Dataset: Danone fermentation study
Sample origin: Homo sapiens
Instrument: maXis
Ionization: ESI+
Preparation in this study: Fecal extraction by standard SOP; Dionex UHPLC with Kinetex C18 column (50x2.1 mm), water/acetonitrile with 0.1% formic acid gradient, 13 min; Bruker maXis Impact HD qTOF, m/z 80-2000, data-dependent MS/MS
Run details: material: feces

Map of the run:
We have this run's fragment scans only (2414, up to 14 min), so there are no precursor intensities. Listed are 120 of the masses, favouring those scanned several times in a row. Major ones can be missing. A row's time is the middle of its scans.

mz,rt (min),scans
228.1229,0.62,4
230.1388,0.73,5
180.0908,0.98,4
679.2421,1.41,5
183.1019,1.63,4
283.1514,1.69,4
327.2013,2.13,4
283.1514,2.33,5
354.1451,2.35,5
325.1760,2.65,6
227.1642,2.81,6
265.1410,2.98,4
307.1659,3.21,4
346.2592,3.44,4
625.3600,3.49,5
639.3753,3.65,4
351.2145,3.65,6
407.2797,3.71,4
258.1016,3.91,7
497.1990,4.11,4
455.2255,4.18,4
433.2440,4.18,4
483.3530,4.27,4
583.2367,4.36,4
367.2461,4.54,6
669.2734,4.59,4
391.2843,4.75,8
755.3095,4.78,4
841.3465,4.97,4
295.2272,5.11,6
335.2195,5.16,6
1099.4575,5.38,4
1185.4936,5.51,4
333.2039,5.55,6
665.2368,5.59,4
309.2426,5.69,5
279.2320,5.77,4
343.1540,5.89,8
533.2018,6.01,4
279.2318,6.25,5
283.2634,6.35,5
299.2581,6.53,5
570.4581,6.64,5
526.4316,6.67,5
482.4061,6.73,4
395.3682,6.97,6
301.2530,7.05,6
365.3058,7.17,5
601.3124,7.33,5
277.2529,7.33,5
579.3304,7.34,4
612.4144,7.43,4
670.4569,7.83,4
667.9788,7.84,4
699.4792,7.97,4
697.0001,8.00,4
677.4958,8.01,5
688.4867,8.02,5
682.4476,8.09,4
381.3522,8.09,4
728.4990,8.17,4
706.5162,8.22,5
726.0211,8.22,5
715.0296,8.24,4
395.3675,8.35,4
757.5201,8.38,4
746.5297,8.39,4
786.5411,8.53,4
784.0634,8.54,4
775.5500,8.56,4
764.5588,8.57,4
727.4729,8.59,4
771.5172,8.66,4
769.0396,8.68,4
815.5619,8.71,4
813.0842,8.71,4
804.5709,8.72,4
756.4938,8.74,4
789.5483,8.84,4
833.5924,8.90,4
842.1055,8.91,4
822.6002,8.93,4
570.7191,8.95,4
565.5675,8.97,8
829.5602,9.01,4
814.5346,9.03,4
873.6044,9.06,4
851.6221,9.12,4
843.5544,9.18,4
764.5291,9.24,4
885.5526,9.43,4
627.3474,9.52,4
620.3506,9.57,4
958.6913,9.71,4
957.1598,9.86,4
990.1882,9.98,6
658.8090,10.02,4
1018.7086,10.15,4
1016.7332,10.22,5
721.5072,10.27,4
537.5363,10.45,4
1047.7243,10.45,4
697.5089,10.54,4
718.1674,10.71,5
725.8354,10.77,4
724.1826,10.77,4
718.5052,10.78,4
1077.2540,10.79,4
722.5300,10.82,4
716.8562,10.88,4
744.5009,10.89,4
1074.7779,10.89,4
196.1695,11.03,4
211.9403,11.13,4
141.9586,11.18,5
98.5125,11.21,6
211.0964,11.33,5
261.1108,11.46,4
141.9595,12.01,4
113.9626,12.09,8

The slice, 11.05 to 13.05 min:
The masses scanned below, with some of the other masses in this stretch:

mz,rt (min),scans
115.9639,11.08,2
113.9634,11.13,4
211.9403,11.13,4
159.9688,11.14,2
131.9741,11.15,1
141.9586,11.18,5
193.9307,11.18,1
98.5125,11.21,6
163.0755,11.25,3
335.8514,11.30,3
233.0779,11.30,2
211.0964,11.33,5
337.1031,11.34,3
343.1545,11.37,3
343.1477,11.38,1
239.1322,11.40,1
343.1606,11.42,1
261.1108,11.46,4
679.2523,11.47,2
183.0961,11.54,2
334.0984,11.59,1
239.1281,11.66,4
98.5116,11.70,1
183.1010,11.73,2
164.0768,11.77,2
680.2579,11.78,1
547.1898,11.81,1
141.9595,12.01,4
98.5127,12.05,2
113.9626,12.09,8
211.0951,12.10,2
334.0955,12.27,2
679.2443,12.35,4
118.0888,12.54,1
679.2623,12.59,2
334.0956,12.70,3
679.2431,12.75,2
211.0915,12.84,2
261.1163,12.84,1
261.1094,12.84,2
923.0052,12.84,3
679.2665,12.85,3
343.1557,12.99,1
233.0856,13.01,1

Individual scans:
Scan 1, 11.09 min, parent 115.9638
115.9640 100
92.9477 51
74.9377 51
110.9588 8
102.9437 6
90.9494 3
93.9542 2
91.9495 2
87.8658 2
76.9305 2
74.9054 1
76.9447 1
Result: Likely inorganic or metal-containing ion. Confidence 0.80.

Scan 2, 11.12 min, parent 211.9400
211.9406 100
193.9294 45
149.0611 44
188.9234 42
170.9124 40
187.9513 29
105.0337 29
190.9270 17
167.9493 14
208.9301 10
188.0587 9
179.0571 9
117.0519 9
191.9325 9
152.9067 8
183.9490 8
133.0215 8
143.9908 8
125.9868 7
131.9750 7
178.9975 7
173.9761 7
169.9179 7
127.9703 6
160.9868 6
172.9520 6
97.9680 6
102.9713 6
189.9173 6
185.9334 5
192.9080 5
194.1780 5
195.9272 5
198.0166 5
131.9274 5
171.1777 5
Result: Likely inorganic or metal-containing ion. Confidence 0.65.

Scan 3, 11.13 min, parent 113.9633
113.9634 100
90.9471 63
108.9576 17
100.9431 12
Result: Likely inorganic or metal-containing ion. Confidence 0.80.

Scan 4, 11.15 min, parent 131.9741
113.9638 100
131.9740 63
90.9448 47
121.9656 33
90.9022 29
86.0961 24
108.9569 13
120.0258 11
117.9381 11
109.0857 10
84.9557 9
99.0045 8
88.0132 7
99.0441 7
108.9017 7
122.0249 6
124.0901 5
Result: Likely inorganic or metal-containing ion. Confidence 0.80.

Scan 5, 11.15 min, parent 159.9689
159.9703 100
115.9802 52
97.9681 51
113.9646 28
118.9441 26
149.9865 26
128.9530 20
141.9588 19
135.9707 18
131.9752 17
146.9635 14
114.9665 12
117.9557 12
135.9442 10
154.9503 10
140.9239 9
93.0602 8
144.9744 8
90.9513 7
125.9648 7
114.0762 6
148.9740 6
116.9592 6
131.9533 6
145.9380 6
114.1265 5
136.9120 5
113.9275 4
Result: Likely inorganic or metal-containing ion. Confidence 0.65.

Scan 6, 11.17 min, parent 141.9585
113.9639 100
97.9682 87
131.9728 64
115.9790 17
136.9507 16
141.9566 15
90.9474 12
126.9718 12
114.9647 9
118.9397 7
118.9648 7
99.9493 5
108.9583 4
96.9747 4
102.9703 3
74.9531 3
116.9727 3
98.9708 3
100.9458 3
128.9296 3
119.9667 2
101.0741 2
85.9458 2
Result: Likely inorganic or metal-containing ion. Confidence 0.80.

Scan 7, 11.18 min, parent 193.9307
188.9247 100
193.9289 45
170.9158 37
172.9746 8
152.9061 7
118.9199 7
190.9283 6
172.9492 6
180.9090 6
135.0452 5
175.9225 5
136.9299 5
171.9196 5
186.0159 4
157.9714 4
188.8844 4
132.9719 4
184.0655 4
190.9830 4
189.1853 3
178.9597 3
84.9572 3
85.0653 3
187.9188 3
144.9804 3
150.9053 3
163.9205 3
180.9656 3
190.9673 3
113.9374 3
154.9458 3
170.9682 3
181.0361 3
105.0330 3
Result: Likely inorganic or metal-containing ion. Confidence 0.80.

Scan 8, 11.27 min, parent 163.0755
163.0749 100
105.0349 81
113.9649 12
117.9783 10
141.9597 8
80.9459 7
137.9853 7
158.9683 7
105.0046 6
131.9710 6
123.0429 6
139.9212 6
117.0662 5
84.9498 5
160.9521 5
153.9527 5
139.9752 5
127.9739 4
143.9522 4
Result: Ion formula C10H11O2+; adduct and structure open. A better scan would help confirm this.

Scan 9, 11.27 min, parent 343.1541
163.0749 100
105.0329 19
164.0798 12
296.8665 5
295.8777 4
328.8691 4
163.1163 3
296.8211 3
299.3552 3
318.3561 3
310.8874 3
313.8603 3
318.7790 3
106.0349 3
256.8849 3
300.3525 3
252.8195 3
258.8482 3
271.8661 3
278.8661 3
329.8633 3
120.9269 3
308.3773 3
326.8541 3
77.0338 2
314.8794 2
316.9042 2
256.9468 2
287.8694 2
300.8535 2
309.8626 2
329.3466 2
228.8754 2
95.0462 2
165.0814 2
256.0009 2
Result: Likely Di(propylene glycol) dibenzoate, CC(COCC(C)OC(=O)c1ccccc1)OC(=O)c1ccccc1 or a close isomer (C20H22O5, [M+H]+). A better scan would help confirm this. Confidence 0.70.
Candidates for C20H22O5 [M+H]+, with the chance of each:
- Di(propylene glycol) dibenzoate, CC(COCC(C)OC(=O)c1ccccc1)OC(=O)c1ccccc1: 0.47
- 2-(2-benzoyloxypropoxy)propyl benzoate, CC(COC(=O)c1ccccc1)OCC(C)OC(=O)c1ccccc1: 0.07
- 3-(3-benzoyloxypropoxy)propyl benzoate, O=C(OCCCOCCCOC(=O)c1ccccc1)c1ccccc1: 0.05
- other: 0.41
Peaks:
- 105.0329 C7H5O+
- 163.0749 C10H11O2+

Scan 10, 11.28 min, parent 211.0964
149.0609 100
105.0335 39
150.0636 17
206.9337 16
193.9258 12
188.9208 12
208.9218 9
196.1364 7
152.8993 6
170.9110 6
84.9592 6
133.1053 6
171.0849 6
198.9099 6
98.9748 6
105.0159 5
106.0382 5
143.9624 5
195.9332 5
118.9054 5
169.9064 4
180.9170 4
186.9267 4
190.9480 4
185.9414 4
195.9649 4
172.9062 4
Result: Best ion formula, uncertain: C11H15O4+.

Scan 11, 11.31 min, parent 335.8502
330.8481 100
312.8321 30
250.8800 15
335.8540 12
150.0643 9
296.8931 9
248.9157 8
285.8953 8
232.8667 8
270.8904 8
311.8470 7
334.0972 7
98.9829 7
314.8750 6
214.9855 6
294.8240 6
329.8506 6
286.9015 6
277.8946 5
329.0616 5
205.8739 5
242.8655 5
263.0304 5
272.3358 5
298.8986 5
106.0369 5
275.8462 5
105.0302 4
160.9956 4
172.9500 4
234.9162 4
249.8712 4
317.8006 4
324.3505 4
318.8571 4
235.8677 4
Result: Likely inorganic or metal-containing ion. Confidence 0.65.

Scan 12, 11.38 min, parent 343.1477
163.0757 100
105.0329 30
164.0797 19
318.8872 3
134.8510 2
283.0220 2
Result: Ion C19H23N2O2S+, likely [M+H]+ of C19H22N2O2S; structure open. A better scan would help confirm this. Confidence 0.70.
Peaks:
- 105.0329 C7H5O+
- 163.0757 C10H11O2+

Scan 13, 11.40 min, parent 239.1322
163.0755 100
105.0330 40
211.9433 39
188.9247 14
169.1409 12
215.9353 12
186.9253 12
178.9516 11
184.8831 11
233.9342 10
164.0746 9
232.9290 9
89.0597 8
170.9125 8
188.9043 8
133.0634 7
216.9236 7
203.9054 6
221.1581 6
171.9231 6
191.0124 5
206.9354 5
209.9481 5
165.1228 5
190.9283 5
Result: Low-mass fragments fit 89.0597 C4H9O2+.

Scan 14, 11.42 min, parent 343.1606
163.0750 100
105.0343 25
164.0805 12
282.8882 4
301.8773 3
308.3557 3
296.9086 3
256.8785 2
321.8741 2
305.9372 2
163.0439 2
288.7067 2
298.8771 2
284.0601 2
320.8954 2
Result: Formula candidates: C13H27O10+, score 0.10.

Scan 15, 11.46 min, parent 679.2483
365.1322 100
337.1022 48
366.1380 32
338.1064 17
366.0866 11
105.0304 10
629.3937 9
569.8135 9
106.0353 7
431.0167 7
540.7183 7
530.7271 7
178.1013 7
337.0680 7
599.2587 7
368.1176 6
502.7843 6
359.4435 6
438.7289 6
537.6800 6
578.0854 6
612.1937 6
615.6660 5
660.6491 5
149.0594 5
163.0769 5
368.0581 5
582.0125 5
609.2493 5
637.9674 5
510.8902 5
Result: Best ion formula, uncertain: C35H35N8O5S+. A better scan would help confirm this. Confidence 0.72.
Candidates for C35H34N8O5S [M+H]+, with the chance of each:
- [C-]#[N+]C(=Cc1cc2c(s1)-c1ccc(N(C)CCOC(=O)NCc3ccc(COc4nc(N)nc5nc[nH]c45)cc3)cc1C2(C)C)C(=O)OC: 0.19
- COC(=O)C(C#N)=Cc1cc2c(s1)-c1ccc(N(C)CCOC(=O)NCc3ccc(COc4nc(N)nc5nc[nH]c45)cc3)cc1C2(C)C: 0.10
- other: 0.71
Peaks:
- 105.0304 C2H5N2O3+
- 149.0594 C9H9O2+
- 178.1013 C6H16N3OS+

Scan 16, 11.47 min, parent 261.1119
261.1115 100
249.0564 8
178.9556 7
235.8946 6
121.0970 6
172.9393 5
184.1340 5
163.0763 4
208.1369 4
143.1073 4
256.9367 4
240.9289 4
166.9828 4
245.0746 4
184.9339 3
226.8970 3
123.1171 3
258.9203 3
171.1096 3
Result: Best ion formula, uncertain: C15H17O4+. A better scan would help confirm this.

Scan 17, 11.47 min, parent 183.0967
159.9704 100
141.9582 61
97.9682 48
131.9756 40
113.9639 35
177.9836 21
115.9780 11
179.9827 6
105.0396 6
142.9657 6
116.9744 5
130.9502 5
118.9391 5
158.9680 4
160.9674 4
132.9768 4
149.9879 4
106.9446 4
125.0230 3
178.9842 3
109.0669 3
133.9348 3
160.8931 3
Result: Likely inorganic or metal-containing ion. Confidence 0.80.

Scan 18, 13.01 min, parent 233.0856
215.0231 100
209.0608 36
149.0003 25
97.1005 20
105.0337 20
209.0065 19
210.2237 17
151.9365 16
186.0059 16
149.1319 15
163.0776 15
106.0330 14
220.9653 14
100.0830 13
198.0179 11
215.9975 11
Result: No confident match or formula.

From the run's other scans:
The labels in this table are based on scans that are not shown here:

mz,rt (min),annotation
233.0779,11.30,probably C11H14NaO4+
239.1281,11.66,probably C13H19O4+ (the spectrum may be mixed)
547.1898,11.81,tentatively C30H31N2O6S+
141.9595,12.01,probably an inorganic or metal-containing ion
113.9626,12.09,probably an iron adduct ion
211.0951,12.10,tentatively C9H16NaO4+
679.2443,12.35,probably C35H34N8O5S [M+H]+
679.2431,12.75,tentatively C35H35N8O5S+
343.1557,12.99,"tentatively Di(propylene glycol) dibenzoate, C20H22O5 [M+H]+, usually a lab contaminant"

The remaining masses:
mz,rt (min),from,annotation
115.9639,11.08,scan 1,probably an inorganic or metal-containing ion
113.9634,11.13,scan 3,probably an inorganic or metal-containing ion
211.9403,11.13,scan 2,probably an inorganic or metal-containing ion
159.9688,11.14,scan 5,probably an inorganic or metal-containing ion
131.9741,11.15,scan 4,probably an inorganic or metal-containing ion
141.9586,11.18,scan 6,probably an inorganic or metal-containing ion
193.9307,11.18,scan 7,probably an inorganic or metal-containing ion
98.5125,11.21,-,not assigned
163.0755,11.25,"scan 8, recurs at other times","probably C10H11O2+ (perhaps background, or a peak's tail)"
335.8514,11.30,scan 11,probably an inorganic or metal-containing ion
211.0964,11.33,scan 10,tentatively C11H15O4+
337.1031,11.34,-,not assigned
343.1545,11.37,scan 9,"likely Di(propylene glycol) dibenzoate or an isomer, C20H22O5 [M+H]+, usually a lab contaminant"
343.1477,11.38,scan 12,probably C19H22N2O2S [M+H]+
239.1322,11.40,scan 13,not assigned
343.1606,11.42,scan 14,not assigned
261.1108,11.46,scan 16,tentatively C15H17O4+
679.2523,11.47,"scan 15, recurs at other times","tentatively C35H35N8O5S+ (perhaps background, or a peak's tail)"
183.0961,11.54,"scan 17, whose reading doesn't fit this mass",not assigned
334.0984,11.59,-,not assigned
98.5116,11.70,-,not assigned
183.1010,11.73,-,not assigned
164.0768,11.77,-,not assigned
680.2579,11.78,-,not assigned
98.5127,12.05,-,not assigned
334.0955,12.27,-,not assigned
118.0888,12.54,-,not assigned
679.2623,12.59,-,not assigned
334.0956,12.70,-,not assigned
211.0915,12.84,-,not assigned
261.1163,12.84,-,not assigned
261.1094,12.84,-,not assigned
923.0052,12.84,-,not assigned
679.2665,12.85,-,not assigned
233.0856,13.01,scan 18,not assigned